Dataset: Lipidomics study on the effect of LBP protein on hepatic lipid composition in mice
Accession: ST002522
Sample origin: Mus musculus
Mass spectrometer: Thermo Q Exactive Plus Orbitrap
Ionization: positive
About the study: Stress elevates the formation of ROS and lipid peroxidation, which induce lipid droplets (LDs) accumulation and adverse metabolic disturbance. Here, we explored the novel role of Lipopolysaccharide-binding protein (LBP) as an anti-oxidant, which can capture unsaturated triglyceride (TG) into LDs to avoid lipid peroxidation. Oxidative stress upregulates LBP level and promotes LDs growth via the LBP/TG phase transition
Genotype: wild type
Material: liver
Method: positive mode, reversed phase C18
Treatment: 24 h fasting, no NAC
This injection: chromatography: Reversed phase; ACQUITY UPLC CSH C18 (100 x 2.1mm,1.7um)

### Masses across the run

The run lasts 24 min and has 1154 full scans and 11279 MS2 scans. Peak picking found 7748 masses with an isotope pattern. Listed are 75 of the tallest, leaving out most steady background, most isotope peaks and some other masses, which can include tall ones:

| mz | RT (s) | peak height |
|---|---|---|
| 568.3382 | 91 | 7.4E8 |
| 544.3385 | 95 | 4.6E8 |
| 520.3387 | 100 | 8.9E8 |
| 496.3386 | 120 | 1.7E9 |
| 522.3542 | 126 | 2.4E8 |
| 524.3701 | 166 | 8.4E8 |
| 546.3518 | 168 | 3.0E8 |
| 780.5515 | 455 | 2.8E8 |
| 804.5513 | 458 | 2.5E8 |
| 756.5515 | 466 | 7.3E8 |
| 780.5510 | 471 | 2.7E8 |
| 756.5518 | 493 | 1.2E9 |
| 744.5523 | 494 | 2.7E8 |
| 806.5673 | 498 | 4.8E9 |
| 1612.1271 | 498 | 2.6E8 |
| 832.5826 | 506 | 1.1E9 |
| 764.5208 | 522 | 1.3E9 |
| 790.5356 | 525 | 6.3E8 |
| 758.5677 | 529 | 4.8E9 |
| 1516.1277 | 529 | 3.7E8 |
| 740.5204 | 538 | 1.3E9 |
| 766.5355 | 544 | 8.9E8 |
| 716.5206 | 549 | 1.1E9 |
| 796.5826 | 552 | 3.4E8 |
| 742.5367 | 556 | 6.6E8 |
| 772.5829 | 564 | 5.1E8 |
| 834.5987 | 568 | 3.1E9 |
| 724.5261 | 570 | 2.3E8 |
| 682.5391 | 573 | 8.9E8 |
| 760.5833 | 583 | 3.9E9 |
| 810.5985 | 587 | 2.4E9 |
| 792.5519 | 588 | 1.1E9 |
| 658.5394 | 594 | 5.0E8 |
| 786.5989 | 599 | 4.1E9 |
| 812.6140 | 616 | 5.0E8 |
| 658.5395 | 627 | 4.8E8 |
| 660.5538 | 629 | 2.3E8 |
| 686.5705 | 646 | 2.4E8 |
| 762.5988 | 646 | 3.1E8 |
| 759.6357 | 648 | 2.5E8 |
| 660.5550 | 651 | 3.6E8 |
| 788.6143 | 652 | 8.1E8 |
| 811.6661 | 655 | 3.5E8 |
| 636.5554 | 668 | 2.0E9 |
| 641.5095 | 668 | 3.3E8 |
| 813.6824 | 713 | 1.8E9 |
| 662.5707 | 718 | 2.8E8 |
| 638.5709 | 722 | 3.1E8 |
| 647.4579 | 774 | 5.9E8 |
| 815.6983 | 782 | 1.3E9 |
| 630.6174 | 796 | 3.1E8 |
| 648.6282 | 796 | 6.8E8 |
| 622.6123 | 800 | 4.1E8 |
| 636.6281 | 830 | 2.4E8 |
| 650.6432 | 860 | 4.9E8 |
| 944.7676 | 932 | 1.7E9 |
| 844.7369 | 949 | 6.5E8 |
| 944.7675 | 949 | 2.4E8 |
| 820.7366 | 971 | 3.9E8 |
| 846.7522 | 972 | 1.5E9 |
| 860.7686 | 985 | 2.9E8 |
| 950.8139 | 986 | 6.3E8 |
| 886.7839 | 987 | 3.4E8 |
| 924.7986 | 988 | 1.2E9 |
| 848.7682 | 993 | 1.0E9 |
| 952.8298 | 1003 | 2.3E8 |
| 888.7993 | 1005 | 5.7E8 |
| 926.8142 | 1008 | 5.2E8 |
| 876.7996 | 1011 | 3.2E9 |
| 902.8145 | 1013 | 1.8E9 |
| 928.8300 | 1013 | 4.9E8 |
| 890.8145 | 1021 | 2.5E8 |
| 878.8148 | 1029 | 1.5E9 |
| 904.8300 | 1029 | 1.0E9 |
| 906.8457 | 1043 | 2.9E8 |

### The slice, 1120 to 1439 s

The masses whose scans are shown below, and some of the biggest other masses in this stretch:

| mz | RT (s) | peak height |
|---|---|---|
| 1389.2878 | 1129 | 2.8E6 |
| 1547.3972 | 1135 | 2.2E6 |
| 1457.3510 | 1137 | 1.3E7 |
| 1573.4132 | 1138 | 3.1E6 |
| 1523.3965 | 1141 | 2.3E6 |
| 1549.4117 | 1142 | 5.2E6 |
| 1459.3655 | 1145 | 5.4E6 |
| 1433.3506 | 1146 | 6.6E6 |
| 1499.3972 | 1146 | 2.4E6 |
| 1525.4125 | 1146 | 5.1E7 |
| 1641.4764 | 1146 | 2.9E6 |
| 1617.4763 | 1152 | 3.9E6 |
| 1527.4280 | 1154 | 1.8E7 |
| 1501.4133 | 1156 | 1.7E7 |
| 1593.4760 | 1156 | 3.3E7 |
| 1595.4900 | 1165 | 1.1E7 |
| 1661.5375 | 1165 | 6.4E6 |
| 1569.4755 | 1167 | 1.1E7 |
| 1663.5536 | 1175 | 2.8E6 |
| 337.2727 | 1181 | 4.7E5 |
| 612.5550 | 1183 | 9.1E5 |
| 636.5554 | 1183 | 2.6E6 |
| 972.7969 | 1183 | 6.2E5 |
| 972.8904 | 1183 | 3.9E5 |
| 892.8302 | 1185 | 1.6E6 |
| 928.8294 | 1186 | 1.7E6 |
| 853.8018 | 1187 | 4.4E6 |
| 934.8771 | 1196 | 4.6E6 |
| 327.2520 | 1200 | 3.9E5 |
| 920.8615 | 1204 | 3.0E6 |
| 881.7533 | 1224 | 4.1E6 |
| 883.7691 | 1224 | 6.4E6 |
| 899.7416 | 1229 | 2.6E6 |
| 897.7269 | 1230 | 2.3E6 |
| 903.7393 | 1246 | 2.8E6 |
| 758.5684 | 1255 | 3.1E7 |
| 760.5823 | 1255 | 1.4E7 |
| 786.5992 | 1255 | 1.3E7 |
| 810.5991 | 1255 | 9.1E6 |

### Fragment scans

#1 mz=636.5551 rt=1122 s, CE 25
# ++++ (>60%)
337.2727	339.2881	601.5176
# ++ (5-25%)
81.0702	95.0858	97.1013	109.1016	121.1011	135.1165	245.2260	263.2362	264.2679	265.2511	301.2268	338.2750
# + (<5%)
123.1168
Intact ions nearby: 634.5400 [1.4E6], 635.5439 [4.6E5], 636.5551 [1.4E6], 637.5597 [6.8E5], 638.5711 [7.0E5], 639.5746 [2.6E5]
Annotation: DG 18:1_18:2, C39H70O5, [M+NH4]+; diacylglycerol by its class-specific fragments.
Peaks:
  81.0702: C6H9+
  95.0858: C7H11+
  97.1013: C7H13+
  109.1016: C8H13+
  121.1011: C9H13+
  123.1168: C9H15+
  135.1165: C10H15+
  245.2260: C18H29+
  263.2362: C18H31O+
  264.2679: C18H34N+
  337.2727: C21H37O3+
  601.5176: C39H69O4+ loss of H2O + NH3

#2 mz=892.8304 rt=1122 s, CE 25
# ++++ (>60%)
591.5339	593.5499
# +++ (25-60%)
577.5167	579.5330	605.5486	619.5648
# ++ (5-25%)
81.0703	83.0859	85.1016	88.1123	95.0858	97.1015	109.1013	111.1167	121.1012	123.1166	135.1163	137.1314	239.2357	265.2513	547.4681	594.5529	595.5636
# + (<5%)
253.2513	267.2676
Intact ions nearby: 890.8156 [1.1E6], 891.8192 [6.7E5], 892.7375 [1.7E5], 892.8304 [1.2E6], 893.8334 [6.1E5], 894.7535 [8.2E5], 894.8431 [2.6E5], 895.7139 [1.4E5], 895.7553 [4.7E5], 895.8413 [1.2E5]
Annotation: triacylglycerol; TG 53:1; C56H106O6; [M+NH4]+.
Peaks:
  81.0703: C6H9+
  83.0859: C6H11+
  85.1016: C6H13+
  88.1123: C5H14N+
  95.0858: C7H11+
  97.1015: C7H13+
  109.1013: C8H13+
  111.1167: C8H15+
  121.1012: C9H13+
  123.1166: C9H15+
  135.1163: C10H15+
  267.2676: C18H35O+
  579.5330: C37H71O4+
  591.5339: C38H71O4+
  593.5499: C38H73O4+
  605.5486: C39H73O4+
  619.5648: C40H75O4+

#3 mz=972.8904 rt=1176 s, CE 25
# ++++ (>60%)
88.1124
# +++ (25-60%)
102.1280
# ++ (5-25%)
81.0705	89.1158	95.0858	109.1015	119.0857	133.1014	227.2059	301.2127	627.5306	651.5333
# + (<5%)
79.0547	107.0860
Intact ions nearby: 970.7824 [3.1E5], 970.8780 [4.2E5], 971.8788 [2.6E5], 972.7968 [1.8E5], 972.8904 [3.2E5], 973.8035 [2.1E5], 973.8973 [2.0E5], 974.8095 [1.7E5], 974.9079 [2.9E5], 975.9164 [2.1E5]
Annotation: Ion formula probably C60H119NNaO6+. Another ion of the same compound would help confirm this.
Peaks:
  79.0547: C6H7+
  81.0705: C6H9+
  88.1124: C5H14N+
  95.0858: C7H11+
  102.1280: C6H16N+
  107.0860: C8H11+
  109.1015: C8H13+
  119.0857: C9H11+
  133.1014: C10H13+

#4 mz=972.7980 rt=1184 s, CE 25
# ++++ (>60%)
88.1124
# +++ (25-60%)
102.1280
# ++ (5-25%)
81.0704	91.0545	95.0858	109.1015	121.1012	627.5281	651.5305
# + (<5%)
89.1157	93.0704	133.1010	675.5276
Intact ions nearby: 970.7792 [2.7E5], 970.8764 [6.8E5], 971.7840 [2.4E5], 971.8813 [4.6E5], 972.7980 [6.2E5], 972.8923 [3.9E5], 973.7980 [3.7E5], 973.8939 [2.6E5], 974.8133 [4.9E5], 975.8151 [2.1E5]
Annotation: Ion formula C61H107NNaO6+; adduct and structure open. Another ion of the same compound would help confirm this.
Peaks:
  81.0704: C6H9+
  88.1124: C5H14N+
  91.0545: C7H7+
  93.0704: C7H9+
  95.0858: C7H11+
  102.1280: C6H16N+
  109.1015: C8H13+
  121.1012: C9H13+
  133.1010: C10H13+
  651.5305: C41H72NaO4+

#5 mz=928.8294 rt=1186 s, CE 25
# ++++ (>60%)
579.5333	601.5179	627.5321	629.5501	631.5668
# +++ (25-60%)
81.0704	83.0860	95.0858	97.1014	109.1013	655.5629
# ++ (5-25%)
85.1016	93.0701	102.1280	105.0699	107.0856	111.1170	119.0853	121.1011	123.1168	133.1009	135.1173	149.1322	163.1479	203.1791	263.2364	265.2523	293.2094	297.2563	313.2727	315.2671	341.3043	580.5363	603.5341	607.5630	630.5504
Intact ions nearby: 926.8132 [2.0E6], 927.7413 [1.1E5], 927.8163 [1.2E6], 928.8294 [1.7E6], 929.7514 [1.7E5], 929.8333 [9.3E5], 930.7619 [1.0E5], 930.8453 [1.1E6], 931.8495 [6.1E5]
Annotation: Ion formula C59H110NO6+; adduct and structure open. Likely class: Glycerolipids.
Peaks:
  81.0704: C6H9+
  83.0860: C6H11+
  85.1016: C6H13+
  93.0701: C7H9+
  95.0858: C7H11+
  97.1014: C7H13+
  105.0699: C8H9+
  107.0856: C8H11+
  109.1013: C8H13+
  111.1170: C8H15+
  119.0853: C9H11+
  121.1011: C9H13+
  123.1168: C9H15+
  133.1009: C10H13+
  135.1173: C10H15+
  149.1322: C11H17+
  163.1479: C12H19+
  203.1791: C15H23+
  263.2364: C18H31O+
  265.2523: C18H33O+
  341.3043: C21H41O3+
  579.5333: C37H71O4+
  601.5179: C39H69O4+
  603.5341: C39H71O4+
  629.5501: C41H73O4+
  631.5668: C41H75O4+

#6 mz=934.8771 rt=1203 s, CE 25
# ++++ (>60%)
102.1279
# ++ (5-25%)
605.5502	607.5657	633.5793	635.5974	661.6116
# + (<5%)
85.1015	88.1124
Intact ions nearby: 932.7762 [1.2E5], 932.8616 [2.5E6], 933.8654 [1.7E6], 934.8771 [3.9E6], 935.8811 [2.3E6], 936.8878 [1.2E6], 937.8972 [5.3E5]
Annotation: Ion formula C59H116NO6+; adduct and structure open.
Peaks:
  85.1015: C6H13+
  605.5502: C39H73O4+
  607.5657: C39H75O4+
  635.5974: C41H79O4+
  661.6116: C43H81O4+

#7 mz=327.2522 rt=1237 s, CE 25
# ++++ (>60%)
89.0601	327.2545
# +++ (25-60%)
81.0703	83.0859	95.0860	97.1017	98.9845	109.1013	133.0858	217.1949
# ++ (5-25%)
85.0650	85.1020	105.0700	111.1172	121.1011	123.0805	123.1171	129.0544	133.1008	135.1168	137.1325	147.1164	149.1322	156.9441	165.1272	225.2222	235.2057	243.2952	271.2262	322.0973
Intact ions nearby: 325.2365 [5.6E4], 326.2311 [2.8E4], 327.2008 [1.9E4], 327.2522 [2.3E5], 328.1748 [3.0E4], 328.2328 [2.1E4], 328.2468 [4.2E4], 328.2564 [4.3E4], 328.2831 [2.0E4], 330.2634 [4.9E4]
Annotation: Ion formula probably C19H35O4+.
Peaks:
  81.0703: C6H9+
  83.0859: C6H11+
  85.0650: C5H9O+
  85.1020: C6H13+
  95.0860: C7H11+
  97.1017: C7H13+
  105.0700: C8H9+
  109.1013: C8H13+
  111.1172: C8H15+
  121.1011: C9H13+
  123.0805: C8H11O+
  123.1171: C9H15+
  129.0544: C6H9O3+ loss of C13H26O
  133.1008: C10H13+
  135.1168: C10H15+ loss of C9H20O4
  137.1325: C10H17+ loss of C9H18O4
  147.1164: C11H15+
  149.1322: C11H17+ loss of C8H18O4
  165.1272: C11H17O+ loss of C8H18O3
  217.1949: C16H25+
  225.2222: C15H29O+ loss of C4H6O3
  235.2057: C16H27O+ loss of C3H8O3
  271.2262: C16H31O3+ loss of C3H4O
  327.2545: C19H35O4+ precursor

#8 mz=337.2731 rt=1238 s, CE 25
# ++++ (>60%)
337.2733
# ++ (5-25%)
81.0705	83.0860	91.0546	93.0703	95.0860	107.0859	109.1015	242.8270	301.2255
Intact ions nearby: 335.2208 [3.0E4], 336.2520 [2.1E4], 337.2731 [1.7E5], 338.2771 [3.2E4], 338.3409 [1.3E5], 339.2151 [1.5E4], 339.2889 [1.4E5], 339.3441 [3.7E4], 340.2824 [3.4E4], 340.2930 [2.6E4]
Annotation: Ion formula C21H37O3+; adduct and structure open. May be an in-source fragment.
Peaks:
  81.0705: C6H9+
  83.0860: C6H11+
  91.0546: C7H7+
  93.0703: C7H9+
  95.0860: C7H11+
  107.0859: C8H11+
  109.1015: C8H13+
  337.2733: C21H37O3+ precursor

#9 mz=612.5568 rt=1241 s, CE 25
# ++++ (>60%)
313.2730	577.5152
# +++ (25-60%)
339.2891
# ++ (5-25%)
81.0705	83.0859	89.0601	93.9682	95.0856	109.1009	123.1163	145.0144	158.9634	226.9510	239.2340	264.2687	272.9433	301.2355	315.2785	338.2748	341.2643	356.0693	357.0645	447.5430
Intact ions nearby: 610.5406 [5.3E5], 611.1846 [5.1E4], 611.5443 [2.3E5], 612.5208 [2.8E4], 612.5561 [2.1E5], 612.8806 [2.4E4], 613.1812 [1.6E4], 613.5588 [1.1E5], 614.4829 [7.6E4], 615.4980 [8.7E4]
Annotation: Ion formula C37H74NO5+; adduct and structure open.

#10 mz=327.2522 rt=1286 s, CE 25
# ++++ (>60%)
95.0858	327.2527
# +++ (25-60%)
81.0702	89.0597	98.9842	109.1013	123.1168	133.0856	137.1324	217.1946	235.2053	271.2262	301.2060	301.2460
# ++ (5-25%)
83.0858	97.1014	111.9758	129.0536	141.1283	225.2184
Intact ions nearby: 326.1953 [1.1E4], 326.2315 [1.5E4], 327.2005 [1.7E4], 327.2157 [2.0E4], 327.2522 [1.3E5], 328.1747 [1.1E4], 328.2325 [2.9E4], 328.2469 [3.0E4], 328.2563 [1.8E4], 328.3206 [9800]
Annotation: Ion formula C19H35O4+; adduct and structure open.
Peaks:
  81.0702: C6H9+
  83.0858: C6H11+
  95.0858: C7H11+
  97.1014: C7H13+
  109.1013: C8H13+
  123.1168: C9H15+
  137.1324: C10H17+ loss of C9H18O4
  141.1283: C9H17O+ loss of C10H18O3
  217.1946: C16H25+
  235.2053: C16H27O+ loss of C3H8O3
  271.2262: C16H31O3+ loss of C3H4O
  327.2527: C19H35O4+ precursor

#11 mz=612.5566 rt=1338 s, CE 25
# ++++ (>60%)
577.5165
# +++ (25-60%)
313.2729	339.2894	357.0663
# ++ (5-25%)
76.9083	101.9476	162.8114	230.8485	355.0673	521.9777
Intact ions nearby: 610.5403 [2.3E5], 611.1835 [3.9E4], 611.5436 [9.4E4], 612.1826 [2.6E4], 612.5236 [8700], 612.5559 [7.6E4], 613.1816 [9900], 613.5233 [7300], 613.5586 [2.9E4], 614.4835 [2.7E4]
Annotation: DG 16:0_18:1, C37H70O5, [M+NH4]+; diacylglycerol by its class-specific fragments. Double-bond positions are not determined.
Peaks:
  313.2729: C19H37O3+
  339.2894: C21H39O3+

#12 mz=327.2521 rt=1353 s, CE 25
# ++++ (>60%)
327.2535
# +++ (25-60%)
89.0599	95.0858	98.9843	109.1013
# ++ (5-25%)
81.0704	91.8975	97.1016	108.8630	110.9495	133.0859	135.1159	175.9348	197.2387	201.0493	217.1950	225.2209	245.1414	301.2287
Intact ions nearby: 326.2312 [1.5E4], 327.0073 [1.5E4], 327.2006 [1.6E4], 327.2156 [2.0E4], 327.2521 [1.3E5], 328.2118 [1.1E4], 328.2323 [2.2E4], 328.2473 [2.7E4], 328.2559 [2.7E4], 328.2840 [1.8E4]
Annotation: Ion formula probably C19H35O4+.
Peaks:
  81.0704: C6H9+
  95.0858: C7H11+
  97.1016: C7H13+
  109.1013: C8H13+
  217.1950: C16H25+
  225.2209: C15H29O+ loss of C4H6O3
  327.2535: C19H35O4+ precursor

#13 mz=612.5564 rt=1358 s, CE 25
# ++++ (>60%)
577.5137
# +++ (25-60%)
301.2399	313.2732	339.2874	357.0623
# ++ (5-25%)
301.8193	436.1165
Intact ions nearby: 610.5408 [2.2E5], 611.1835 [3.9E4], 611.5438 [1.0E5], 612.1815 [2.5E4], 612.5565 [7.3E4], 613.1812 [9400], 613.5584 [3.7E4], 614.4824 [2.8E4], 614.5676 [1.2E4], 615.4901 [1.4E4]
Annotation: Ion formula C37H74NO5+; adduct and structure open.

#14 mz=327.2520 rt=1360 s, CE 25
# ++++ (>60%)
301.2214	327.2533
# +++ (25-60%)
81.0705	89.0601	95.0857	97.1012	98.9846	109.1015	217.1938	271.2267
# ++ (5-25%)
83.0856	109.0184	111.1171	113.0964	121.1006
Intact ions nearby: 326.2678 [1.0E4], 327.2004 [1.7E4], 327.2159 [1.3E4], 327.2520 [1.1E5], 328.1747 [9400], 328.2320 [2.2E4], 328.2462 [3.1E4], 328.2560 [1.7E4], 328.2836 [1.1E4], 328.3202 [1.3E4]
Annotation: Ion formula probably C19H35O4+.
Peaks:
  81.0705: C6H9+
  83.0856: C6H11+
  95.0857: C7H11+
  97.1012: C7H13+
  109.1015: C8H13+
  111.1171: C8H15+
  113.0964: C7H13O+
  121.1006: C9H13+
  271.2267: C16H31O3+ loss of C3H4O
  327.2533: C19H35O4+ precursor

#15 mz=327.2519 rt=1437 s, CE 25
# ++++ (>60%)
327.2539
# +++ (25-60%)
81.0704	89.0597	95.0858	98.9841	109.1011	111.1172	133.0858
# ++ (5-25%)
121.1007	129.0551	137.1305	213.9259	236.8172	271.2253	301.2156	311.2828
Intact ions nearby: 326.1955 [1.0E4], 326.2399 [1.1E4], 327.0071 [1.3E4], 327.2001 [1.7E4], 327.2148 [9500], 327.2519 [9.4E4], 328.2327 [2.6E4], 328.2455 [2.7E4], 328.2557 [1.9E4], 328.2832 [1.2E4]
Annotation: Ion formula probably C19H35O4+.
Peaks:
  81.0704: C6H9+
  95.0858: C7H11+
  109.1011: C8H13+
  111.1172: C8H15+
  121.1007: C9H13+
  129.0551: C6H9O3+ loss of C13H26O
  327.2539: C19H35O4+ precursor

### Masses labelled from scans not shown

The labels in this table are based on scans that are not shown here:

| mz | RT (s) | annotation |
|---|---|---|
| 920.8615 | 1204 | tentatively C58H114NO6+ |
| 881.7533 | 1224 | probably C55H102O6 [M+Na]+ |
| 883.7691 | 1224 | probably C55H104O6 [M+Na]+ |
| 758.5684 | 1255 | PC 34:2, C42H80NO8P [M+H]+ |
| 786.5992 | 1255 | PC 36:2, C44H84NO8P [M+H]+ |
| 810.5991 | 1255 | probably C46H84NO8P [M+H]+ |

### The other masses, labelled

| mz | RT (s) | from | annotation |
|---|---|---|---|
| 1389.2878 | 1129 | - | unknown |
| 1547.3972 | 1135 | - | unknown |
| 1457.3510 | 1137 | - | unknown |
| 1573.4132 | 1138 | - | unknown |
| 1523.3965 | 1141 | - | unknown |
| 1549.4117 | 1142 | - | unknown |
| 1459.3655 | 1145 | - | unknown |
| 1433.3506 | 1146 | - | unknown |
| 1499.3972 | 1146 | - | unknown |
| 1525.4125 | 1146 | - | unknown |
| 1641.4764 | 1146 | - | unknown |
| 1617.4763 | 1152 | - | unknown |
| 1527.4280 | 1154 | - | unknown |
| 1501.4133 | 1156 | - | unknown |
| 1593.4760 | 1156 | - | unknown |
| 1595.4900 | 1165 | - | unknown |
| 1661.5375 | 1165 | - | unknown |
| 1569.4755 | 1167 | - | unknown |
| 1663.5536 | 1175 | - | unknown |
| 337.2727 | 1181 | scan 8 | C21H37O3+ |
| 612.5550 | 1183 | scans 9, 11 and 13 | DG 16:0_18:1, C37H70O5 [M+NH4]+ |
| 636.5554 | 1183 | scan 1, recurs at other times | DG 18:1_18:2, C39H70O5 [M+NH4]+ (perhaps background, or a peak's tail) |
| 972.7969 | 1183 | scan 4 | probably C61H107NNaO6+ |
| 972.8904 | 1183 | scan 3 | tentatively C60H119NNaO6+ |
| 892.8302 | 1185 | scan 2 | TG 53:1, C56H106O6 [M+NH4]+ |
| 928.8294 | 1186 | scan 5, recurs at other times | C59H110NO6+ (perhaps background, or a peak's tail) |
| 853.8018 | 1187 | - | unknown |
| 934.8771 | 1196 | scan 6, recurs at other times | C59H116NO6+ (perhaps background, or a peak's tail) |
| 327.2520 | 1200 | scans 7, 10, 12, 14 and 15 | tentatively C19H35O4+ |
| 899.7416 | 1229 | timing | probably [M+K]+ of the molecule that gives 883.7691 (C55H104O6) |
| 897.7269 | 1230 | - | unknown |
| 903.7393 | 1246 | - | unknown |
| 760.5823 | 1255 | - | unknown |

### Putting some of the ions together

- At 1224 s, 2 masses probably come from one molecule, C55H104O6: 883.7691 [M+Na]+ and 899.7416 [M+K]+.